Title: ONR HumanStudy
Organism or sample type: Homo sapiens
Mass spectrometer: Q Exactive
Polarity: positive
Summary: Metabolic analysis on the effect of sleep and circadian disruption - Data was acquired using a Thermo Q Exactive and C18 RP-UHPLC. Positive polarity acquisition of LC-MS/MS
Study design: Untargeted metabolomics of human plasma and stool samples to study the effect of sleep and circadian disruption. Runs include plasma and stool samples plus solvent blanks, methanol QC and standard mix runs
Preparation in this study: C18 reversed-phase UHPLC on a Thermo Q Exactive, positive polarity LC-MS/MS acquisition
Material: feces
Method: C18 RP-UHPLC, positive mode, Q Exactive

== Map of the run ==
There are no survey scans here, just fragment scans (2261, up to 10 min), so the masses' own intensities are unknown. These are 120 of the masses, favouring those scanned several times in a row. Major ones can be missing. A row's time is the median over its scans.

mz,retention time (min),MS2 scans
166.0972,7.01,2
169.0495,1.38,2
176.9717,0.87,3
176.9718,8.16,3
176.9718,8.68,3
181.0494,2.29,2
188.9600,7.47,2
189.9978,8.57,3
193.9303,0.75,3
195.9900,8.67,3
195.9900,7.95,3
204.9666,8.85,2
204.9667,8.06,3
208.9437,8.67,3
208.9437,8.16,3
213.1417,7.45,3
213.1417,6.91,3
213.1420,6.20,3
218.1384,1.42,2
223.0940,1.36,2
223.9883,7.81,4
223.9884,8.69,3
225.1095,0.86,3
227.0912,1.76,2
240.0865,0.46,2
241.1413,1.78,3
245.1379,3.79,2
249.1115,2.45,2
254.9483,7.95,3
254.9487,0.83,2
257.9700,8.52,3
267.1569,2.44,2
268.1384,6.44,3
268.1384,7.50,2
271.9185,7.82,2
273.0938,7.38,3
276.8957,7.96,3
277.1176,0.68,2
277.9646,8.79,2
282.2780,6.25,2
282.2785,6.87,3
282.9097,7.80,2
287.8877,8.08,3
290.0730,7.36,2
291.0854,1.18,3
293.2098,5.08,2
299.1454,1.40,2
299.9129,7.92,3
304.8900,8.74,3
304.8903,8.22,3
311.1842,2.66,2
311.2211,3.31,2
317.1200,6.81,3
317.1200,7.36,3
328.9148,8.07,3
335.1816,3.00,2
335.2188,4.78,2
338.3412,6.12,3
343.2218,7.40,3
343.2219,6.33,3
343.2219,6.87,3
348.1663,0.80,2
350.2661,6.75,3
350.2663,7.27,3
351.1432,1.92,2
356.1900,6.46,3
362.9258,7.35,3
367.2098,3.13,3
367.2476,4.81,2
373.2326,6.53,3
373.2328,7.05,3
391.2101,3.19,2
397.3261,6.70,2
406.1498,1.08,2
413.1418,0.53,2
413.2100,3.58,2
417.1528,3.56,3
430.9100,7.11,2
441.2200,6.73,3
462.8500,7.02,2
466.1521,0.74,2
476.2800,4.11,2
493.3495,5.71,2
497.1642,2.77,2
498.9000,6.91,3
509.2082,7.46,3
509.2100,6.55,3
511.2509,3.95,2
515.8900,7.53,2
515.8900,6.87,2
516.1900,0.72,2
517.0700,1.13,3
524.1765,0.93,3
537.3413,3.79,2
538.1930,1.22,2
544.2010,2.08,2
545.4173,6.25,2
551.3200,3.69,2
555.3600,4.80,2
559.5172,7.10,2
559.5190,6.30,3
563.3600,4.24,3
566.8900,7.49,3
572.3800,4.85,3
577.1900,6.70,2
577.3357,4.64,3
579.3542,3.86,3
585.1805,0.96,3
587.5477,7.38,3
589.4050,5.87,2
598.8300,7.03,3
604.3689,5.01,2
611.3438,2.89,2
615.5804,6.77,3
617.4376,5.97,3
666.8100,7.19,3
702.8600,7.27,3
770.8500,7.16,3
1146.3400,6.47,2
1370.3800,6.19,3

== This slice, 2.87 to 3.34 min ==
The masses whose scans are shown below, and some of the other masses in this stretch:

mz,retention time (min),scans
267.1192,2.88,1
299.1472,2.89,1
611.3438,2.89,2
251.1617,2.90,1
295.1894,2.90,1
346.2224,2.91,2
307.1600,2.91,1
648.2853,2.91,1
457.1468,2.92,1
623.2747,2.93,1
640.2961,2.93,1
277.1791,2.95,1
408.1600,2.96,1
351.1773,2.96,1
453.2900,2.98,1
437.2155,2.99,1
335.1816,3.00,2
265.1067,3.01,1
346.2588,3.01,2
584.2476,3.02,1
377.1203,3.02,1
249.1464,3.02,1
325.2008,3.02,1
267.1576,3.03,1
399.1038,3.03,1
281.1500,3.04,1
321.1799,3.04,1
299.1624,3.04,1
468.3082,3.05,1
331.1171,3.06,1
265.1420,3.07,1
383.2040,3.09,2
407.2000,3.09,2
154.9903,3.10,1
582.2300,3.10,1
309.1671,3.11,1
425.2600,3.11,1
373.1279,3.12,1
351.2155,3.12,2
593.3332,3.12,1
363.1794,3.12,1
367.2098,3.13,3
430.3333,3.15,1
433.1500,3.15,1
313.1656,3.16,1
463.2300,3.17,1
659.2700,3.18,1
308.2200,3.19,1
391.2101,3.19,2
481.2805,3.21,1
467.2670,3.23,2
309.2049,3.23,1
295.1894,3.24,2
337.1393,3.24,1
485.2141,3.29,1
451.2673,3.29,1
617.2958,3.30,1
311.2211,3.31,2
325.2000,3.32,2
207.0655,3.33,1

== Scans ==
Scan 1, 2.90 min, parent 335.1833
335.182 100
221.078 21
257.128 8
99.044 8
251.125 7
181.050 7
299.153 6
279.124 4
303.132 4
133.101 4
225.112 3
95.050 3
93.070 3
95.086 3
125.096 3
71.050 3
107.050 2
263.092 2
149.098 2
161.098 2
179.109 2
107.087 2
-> Ion C17H28NaO5+, likely [M+Na]+ of C17H28O5; structure open.
Assigned peaks:
- m/z 335.182 precursor
- m/z 251.125 C12H20NaO4+ (C5H8O lost)
- m/z 221.078 C10H14NaO4+
- m/z 181.050 C9H9O4+
- m/z 133.101 C10H13+
- m/z 107.087 C8H11+
- m/z 107.050 C7H7O+
- m/z 99.044 C5H7O2+
- m/z 95.086 C7H11+
- m/z 95.050 C6H7O+
- m/z 93.070 C7H9+
- m/z 71.050 C4H7O+

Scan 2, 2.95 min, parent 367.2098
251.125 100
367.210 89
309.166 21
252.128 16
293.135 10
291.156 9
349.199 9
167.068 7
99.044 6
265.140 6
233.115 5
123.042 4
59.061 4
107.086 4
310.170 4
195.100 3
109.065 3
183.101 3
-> Likely magnesium adduct ion: MgC16H36O5Cl+.

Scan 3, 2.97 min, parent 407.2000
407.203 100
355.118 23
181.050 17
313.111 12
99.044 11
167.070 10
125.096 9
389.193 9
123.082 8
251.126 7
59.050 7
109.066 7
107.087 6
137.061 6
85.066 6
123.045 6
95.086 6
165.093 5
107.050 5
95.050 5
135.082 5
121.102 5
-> Ion C20H32NaO7+, likely [M+Na]+ of C20H32O7; structure open. This scan alone may not settle the call.
Assigned peaks:
- m/z 407.203 precursor
- m/z 389.193 C20H30NaO6+ (H2O lost)
- m/z 181.050 C9H9O4+
- m/z 167.070 C9H11O3+
- m/z 135.082 C9H11O+
- m/z 123.045 C7H7O2+
- m/z 121.102 C9H13+
- m/z 109.066 C7H9O+
- m/z 107.087 C8H11+
- m/z 107.050 C7H7O+
- m/z 99.044 C5H7O2+
- m/z 95.086 C7H11+
- m/z 95.050 C6H7O+
- m/z 85.066 C5H9O+
- m/z 59.050 C3H7O+

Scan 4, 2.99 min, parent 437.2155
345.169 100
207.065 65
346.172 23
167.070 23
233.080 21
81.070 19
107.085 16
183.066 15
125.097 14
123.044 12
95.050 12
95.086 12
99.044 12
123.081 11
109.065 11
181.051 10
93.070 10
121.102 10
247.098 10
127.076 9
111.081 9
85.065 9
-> Formula candidates: C23H33O8+, score 0.56. If right, neutral C23H32O8, [M+H]+. If C23H33O8+: fragment formulas: 345.169 C20H25O5+, 247.098 C14H15O4+, 233.080 C13H13O4+, 207.065 C11H11O4+, 183.066 C9H11O4+, 181.051 C9H9O4+, 167.070 C9H11O3+, 127.076 C7H11O2+, 123.081 C8H11O+, 123.044 C7H7O2+, 121.102 C9H13+, 111.081 C7H11O+, 109.065 C7H9O+, 107.085 C8H11+, 99.044 C5H7O2+, 95.086 C7H11+, 95.050 C6H7O+, 93.070 C7H9+, 85.065 C5H9O+, 81.070 C6H9+.

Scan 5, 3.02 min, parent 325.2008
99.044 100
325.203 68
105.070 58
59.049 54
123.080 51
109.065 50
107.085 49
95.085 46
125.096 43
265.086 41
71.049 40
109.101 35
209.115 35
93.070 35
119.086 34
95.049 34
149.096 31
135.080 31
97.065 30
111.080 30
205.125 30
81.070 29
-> Composition C18H29O5+; not identified further. This scan alone may not settle the call.
Assigned peaks:
- m/z 325.203 precursor
- m/z 149.096 C10H13O+
- m/z 135.080 C9H11O+
- m/z 123.080 C8H11O+
- m/z 119.086 C9H11+
- m/z 111.080 C7H11O+
- m/z 109.101 C8H13+
- m/z 109.065 C7H9O+
- m/z 107.085 C8H11+
- m/z 105.070 C8H9+
- m/z 99.044 C5H7O2+
- m/z 97.065 C6H9O+
- m/z 95.085 C7H11+
- m/z 95.049 C6H7O+
- m/z 93.070 C7H9+
- m/z 81.070 C6H9+
- m/z 71.049 C4H7O+
- m/z 59.049 C3H7O+

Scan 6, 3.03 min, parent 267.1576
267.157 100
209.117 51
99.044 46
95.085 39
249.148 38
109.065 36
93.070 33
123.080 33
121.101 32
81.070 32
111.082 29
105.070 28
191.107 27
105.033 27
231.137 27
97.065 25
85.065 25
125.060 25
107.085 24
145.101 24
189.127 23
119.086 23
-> Composition C15H23O4+; not identified further.
Assigned peaks:
- m/z 267.157 precursor
- m/z 249.148 C15H21O3+ (H2O lost)
- m/z 231.137 C15H19O2+ (2 H2O lost)
- m/z 209.117 C12H17O3+ (C3H6O lost)
- m/z 191.107 C12H15O2+ (C3H8O2 lost)
- m/z 189.127 C13H17O+ (C2H6O3 lost)
- m/z 145.101 C11H13+
- m/z 125.060 C7H9O2+
- m/z 123.080 C8H11O+
- m/z 121.101 C9H13+
- m/z 119.086 C9H11+
- m/z 111.082 C7H11O+
- m/z 109.065 C7H9O+
- m/z 107.085 C8H11+
- m/z 105.070 C8H9+
- m/z 105.033 C7H5O+
- m/z 99.044 C5H7O2+
- m/z 97.065 C6H9O+
- m/z 95.085 C7H11+
- m/z 93.070 C7H9+
- m/z 85.065 C5H9O+
- m/z 81.070 C6H9+

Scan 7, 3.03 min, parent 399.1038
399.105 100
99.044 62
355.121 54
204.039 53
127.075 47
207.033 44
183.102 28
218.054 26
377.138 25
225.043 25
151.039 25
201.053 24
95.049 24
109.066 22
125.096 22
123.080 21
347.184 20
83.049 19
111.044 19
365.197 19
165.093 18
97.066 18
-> Ion C19H20NaO8+, likely [M+Na]+ of C19H20O8; structure open.
Assigned peaks:
- m/z 399.105 precursor
- m/z 201.053 C10H10NaO3+
- m/z 183.102 C10H15O3+
- m/z 151.039 C8H7O3+
- m/z 127.075 C7H11O2+
- m/z 123.080 C8H11O+
- m/z 111.044 C6H7O2+
- m/z 109.066 C7H9O+
- m/z 99.044 C5H7O2+
- m/z 97.066 C6H9O+
- m/z 95.049 C6H7O+
- m/z 83.049 C5H7O+

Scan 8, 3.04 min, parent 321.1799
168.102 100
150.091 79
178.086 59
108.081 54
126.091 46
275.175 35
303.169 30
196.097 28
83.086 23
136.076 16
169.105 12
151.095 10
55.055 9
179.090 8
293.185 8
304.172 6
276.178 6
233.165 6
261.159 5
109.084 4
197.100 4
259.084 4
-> Ion C17H25N2O4+, likely [M+H]+ of C17H24N2O4; structure open.
Assigned peaks:
- m/z 303.169 C17H23N2O3+ (H2O lost)
- m/z 293.185 C16H25N2O3+ (CO lost)
- m/z 275.175 C16H23N2O2+ (CH2O2 lost)
- m/z 261.159 C15H21N2O2+ (C2H4O2 lost)
- m/z 233.165 C14H21N2O+ (C3H4O3 lost)
- m/z 196.097 C10H14NO3+
- m/z 178.086 C10H12NO2+
- m/z 168.102 C9H14NO2+
- m/z 150.091 C9H12NO+
- m/z 136.076 C8H10NO+
- m/z 126.091 C7H12NO+
- m/z 108.081 C7H10N+
- m/z 83.086 C6H11+
- m/z 55.055 C4H7+

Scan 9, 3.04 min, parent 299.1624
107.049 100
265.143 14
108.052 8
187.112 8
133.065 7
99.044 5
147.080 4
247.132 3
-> Composition C19H23O3+; not identified further.
Assigned peaks:
- m/z 187.112 C13H15O+
- m/z 133.065 C9H9O+
- m/z 107.049 C7H7O+
- m/z 99.044 C5H7O2+

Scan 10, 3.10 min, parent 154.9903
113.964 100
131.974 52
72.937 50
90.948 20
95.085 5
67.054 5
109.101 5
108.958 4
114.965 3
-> Reads as inorganic or metal-containing ion.

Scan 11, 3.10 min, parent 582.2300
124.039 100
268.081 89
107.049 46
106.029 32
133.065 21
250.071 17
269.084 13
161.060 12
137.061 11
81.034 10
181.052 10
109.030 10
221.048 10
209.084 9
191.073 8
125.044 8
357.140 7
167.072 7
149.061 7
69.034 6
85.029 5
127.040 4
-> Formula candidates: C24H41NO13P+, score 0.09.

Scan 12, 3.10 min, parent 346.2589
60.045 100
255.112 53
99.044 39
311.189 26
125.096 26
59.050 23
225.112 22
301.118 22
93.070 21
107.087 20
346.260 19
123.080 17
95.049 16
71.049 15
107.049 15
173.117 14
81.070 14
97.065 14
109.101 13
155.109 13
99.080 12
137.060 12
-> Ion formula probably C18H36NO5+. This scan alone may not settle the call.
Assigned peaks:
- m/z 346.260 precursor
- m/z 173.117 C9H17O3+
- m/z 137.060 C8H9O2+
- m/z 123.080 C8H11O+
- m/z 109.101 C8H13+
- m/z 107.087 C8H11+
- m/z 107.049 C7H7O+
- m/z 99.080 C6H11O+
- m/z 99.044 C5H7O2+
- m/z 97.065 C6H9O+
- m/z 95.049 C6H7O+
- m/z 93.070 C7H9+
- m/z 81.070 C6H9+
- m/z 71.049 C4H7O+
- m/z 59.050 C3H7O+

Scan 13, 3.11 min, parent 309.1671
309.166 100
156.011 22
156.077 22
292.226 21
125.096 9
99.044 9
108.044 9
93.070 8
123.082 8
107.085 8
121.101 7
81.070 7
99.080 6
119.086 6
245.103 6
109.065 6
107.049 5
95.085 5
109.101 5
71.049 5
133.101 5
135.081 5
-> By mass alone: 133.101 C10H13+, 123.082 C8H11O+, 121.101 C9H13+, 119.086 C9H11+, 109.101 C8H13+, 107.085 C8H11+, 95.085 C7H11+, 93.070 C7H9+, 81.070 C6H9+.

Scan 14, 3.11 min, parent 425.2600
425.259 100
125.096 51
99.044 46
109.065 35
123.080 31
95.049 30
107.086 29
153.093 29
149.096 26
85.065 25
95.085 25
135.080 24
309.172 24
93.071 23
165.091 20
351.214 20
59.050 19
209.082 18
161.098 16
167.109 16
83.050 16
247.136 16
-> By mass alone: 107.086 C8H11+, 95.085 C7H11+, 93.071 C7H9+, 59.050 C3H7O+.

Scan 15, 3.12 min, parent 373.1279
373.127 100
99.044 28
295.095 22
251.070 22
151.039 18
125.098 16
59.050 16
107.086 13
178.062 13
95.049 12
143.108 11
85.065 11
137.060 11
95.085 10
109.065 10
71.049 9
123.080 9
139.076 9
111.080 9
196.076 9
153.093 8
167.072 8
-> Ion formula probably C20H21O7+. This scan alone may not settle the call.
Assigned peaks:
- m/z 373.127 precursor
- m/z 295.095 C18H15O4+ (C2H6O3 lost)
- m/z 251.070 C16H11O3+
- m/z 151.039 C8H7O3+
- m/z 139.076 C8H11O2+
- m/z 137.060 C8H9O2+
- m/z 123.080 C8H11O+
- m/z 111.080 C7H11O+
- m/z 109.065 C7H9O+
- m/z 107.086 C8H11+
- m/z 99.044 C5H7O2+
- m/z 95.085 C7H11+
- m/z 95.049 C6H7O+
- m/z 85.065 C5H9O+
- m/z 71.049 C4H7O+
- m/z 59.050 C3H7O+

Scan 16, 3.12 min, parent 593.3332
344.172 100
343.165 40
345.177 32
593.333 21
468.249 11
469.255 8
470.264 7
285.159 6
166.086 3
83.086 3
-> Ion C33H45N4O6+, likely [M+H]+ of C33H44N4O6; structure open. Class: Tetrapyrroles and derivatives.
Assigned peaks:
- m/z 593.333 precursor
- m/z 470.264 C26H36N3O5+
- m/z 469.255 C28H37O6+
- m/z 343.165 C19H23N2O4+
- m/z 285.159 C17H21N2O2+
Chance of each structure for C33H44N4O6 [M+H]+:
- CCC1=C(C)C(Cc2[nH]c(C=C3N=C(CC4NC(=O)C(C)C4CC)C(C)=C3CCC(=O)O)c(CCC(=O)O)c2C)NC1=O (in silico) (16%)
- other (84%)

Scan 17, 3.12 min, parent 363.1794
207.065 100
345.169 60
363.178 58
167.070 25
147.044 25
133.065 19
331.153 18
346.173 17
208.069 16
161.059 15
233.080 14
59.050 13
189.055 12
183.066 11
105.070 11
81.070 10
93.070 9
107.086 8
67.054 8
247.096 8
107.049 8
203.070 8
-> Ion C20H27O6+, likely [M+H]+ of C20H26O6; structure open.
Assigned peaks:
- m/z 363.178 precursor
- m/z 345.169 C20H25O5+ (H2O lost)
- m/z 331.153 C19H23O5+ (CH4O lost)
- m/z 247.096 C14H15O4+
- m/z 233.080 C13H13O4+
- m/z 207.065 C11H11O4+
- m/z 203.070 C12H11O3+
- m/z 189.055 C11H9O3+
- m/z 183.066 C9H11O4+
- m/z 167.070 C9H11O3+
- m/z 161.059 C10H9O2+
- m/z 147.044 C9H7O2+
- m/z 133.065 C9H9O+
- m/z 107.086 C8H11+
- m/z 107.049 C7H7O+
- m/z 105.070 C8H9+
- m/z 93.070 C7H9+
- m/z 81.070 C6H9+
- m/z 67.054 C5H7+
- m/z 59.050 C3H7O+

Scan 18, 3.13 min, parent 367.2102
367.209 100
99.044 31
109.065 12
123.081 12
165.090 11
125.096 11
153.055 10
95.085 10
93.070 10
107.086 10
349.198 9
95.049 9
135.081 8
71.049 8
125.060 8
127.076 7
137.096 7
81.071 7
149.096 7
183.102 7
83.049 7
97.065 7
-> Ion formula probably C20H31O6+.
Assigned peaks:
- m/z 367.209 precursor
- m/z 349.198 C20H29O5+ (H2O lost)
- m/z 183.102 C10H15O3+
- m/z 165.090 C10H13O2+
- m/z 153.055 C8H9O3+
- m/z 149.096 C10H13O+
- m/z 137.096 C9H13O+
- m/z 135.081 C9H11O+
- m/z 127.076 C7H11O2+
- m/z 125.060 C7H9O2+
- m/z 123.081 C8H11O+
- m/z 109.065 C7H9O+
- m/z 107.086 C8H11+
- m/z 99.044 C5H7O2+
- m/z 97.065 C6H9O+
- m/z 95.085 C7H11+
- m/z 95.049 C6H7O+
- m/z 93.070 C7H9+
- m/z 83.049 C5H7O+
- m/z 81.071 C6H9+
- m/z 71.049 C4H7O+

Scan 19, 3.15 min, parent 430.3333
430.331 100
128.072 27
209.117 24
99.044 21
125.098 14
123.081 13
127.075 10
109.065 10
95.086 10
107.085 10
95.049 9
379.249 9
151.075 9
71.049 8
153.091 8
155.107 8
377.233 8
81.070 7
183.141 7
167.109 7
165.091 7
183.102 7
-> Composition C27H44NO3+; not identified further.
Assigned peaks:
- m/z 430.331 precursor
- m/z 209.117 C12H17O3+
- m/z 183.102 C10H15O3+
- m/z 165.091 C10H13O2+
- m/z 155.107 C9H15O2+
- m/z 153.091 C9H13O2+
- m/z 151.075 C9H11O2+
- m/z 127.075 C7H11O2+
- m/z 123.081 C8H11O+
- m/z 109.065 C7H9O+
- m/z 107.085 C8H11+
- m/z 99.044 C5H7O2+
- m/z 95.086 C7H11+
- m/z 95.049 C6H7O+
- m/z 81.070 C6H9+
- m/z 71.049 C4H7O+

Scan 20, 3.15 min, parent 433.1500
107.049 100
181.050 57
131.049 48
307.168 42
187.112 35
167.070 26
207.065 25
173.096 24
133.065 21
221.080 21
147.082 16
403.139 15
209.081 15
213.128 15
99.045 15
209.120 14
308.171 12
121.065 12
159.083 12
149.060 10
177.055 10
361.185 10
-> Ion formula probably C22H25O9+.
Assigned peaks:
- m/z 403.139 C21H23O8+ (CH2O lost)
- m/z 221.080 C12H13O4+
- m/z 213.128 C15H17O+
- m/z 209.081 C11H13O4+
- m/z 207.065 C11H11O4+
- m/z 187.112 C13H15O+
- m/z 181.050 C9H9O4+
- m/z 177.055 C10H9O3+
- m/z 173.096 C12H13O+
- m/z 167.070 C9H11O3+
- m/z 149.060 C9H9O2+
- m/z 133.065 C9H9O+
- m/z 131.049 C9H7O+
- m/z 121.065 C8H9O+
- m/z 107.049 C7H7O+
- m/z 99.045 C5H7O2+

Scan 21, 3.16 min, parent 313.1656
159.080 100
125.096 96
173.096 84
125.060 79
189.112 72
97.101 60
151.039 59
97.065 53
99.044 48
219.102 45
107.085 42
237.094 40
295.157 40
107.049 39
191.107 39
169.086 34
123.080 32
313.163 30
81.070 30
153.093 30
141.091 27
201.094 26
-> Ion formula probably C16H25O6+. This spectrum alone may not be enough to confirm it.
Assigned peaks:
- m/z 313.163 precursor
- m/z 219.102 C13H15O3+
- m/z 191.107 C12H15O2+
- m/z 189.112 C9H17O4+
- m/z 169.086 C9H13O3+
- m/z 159.080 C11H11O+
- m/z 151.039 C8H7O3+
- m/z 141.091 C8H13O2+
- m/z 125.060 C7H9O2+
- m/z 123.080 C8H11O+
- m/z 107.085 C8H11+
- m/z 107.049 C7H7O+
- m/z 99.044 C5H7O2+
- m/z 97.101 C7H13+
- m/z 97.065 C6H9O+
- m/z 81.070 C6H9+

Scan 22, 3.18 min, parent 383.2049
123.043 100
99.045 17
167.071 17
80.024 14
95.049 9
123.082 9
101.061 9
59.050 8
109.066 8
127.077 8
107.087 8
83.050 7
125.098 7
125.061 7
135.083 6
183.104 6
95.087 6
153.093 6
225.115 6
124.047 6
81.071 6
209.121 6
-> Ion C18H32NaO7+, likely [M+Na]+ of C18H32O7; structure open. This ion alone may not settle the call.
Assigned peaks:
- m/z 167.071 C9H11O3+
- m/z 123.043 C7H7O2+
- m/z 101.061 C5H9O2+
- m/z 99.045 C5H7O2+
- m/z 95.087 C7H11+
- m/z 95.049 C6H7O+
- m/z 83.050 C5H7O+
- m/z 81.071 C6H9+
- m/z 59.050 C3H7O+

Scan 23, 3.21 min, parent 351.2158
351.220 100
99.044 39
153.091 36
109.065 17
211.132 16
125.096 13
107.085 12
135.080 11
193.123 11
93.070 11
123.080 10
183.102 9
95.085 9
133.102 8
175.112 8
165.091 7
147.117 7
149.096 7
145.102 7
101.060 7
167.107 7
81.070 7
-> Ion C20H31O5+, likely [M+H]+ of C20H30O5; structure open.
Assigned peaks:
- m/z 351.220 precursor
- m/z 211.132 C12H19O3+
- m/z 193.123 C12H17O2+
- m/z 183.102 C10H15O3+
- m/z 175.112 C12H15O+
- m/z 167.107 C10H15O2+
- m/z 165.091 C10H13O2+
- m/z 153.091 C9H13O2+
- m/z 149.096 C10H13O+
- m/z 147.117 C11H15+
- m/z 145.102 C11H13+
- m/z 135.080 C9H11O+
- m/z 133.102 C10H13+
- m/z 123.080 C8H11O+
- m/z 109.065 C7H9O+
- m/z 107.085 C8H11+
- m/z 101.060 C5H9O2+
- m/z 99.044 C5H7O2+
- m/z 95.085 C7H11+
- m/z 93.070 C7H9+
- m/z 81.070 C6H9+

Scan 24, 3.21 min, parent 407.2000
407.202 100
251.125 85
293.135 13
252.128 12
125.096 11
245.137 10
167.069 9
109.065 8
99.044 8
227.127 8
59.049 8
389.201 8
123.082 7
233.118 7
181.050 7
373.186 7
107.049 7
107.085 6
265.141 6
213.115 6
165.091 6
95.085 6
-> Ion C20H32NaO7+, likely [M+Na]+ of C20H32O7; structure open.
Assigned peaks:
- m/z 407.202 precursor
- m/z 293.135 C14H22NaO5+
- m/z 265.141 C13H22NaO4+
- m/z 251.125 C12H20NaO4+
- m/z 233.118 C14H17O3+
- m/z 181.050 C9H9O4+
- m/z 165.091 C10H13O2+
- m/z 123.082 C8H11O+
- m/z 109.065 C7H9O+
- m/z 107.085 C8H11+
- m/z 107.049 C7H7O+
- m/z 99.044 C5H7O2+
- m/z 95.085 C7H11+
- m/z 59.049 C3H7O+

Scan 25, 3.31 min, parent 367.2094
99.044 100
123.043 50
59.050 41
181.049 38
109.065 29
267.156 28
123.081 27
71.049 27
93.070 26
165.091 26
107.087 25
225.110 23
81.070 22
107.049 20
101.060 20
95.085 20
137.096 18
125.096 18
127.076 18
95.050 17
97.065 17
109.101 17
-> Formula candidates: C20H31O6+, score 0.70. If C20H31O6+: fragment formulas: 225.110 C12H17O4+, 181.049 C9H9O4+, 165.091 C10H13O2+, 137.096 C9H13O+, 127.076 C7H11O2+, 123.081 C8H11O+, 123.043 C7H7O2+, 109.101 C8H13+, 109.065 C7H9O+, 107.087 C8H11+, 107.049 C7H7O+, 101.060 C5H9O2+, 99.044 C5H7O2+, 97.065 C6H9O+, 95.085 C7H11+, 95.050 C6H7O+, 93.070 C7H9+, 81.070 C6H9+, 71.049 C4H7O+, 59.050 C3H7O+.

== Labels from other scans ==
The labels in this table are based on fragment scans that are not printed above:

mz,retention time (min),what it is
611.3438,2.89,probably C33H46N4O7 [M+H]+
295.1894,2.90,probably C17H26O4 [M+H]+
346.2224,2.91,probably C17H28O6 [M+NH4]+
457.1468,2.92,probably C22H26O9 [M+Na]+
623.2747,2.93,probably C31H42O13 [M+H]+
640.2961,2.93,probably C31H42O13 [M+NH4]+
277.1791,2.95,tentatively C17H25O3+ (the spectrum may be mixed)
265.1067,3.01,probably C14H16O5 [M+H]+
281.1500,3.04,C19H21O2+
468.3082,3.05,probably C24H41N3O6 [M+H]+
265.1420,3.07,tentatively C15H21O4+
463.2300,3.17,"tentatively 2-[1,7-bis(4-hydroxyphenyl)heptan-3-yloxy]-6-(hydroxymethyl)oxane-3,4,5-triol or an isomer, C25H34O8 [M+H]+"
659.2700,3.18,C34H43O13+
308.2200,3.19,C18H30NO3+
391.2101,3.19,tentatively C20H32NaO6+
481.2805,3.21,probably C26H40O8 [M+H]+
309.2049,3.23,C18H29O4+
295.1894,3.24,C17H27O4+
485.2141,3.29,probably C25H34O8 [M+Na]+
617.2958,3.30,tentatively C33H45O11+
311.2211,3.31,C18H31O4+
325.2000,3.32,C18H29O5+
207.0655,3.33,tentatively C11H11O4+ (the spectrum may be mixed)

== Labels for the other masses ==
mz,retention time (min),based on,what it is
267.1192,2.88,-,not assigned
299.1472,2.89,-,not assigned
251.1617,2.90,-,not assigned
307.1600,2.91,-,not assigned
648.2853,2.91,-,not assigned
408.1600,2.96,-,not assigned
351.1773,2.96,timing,probably [M+Na]+ of the molecule that gives 346.2224 (C17H28O6)
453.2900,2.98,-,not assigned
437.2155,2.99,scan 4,not assigned
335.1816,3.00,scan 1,probably C17H28O5 [M+Na]+
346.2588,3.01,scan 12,tentatively C18H36NO5+
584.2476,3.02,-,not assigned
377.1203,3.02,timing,probably [M+H]+ of the molecule that gives 399.1038 (C19H20O8)
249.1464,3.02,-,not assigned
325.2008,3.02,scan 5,probably C18H29O5+
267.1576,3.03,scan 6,C15H23O4+
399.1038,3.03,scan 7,probably C19H20O8 [M+Na]+
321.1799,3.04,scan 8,probably C17H24N2O4 [M+H]+
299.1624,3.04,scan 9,C19H23O3+
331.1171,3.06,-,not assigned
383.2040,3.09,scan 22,probably C18H32O7 [M+Na]+
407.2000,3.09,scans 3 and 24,probably C20H32O7 [M+Na]+
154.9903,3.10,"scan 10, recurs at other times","probably an inorganic or metal-containing ion (perhaps background, or a peak's tail)"
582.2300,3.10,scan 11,not assigned
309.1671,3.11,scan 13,not assigned
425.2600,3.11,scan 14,not assigned
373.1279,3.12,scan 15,tentatively C20H21O7+
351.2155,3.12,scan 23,probably C20H30O5 [M+H]+
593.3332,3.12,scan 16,probably C33H44N4O6 [M+H]+
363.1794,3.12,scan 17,probably C20H26O6 [M+H]+
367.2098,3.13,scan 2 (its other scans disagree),probably a magnesium adduct ion
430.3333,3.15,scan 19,C27H44NO3+
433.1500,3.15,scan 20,tentatively C22H25O9+
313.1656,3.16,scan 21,tentatively C16H25O6+
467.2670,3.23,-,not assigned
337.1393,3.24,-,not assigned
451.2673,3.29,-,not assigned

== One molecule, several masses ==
- At 2.91 min, 2 masses probably come from one molecule, C17H28O6: 346.2224 [M+NH4]+ and 351.1773 [M+Na]+.
- At 3.03 min, 2 masses probably come from one molecule, C19H20O8: 399.1038 [M+Na]+ and 377.1203 [M+H]+.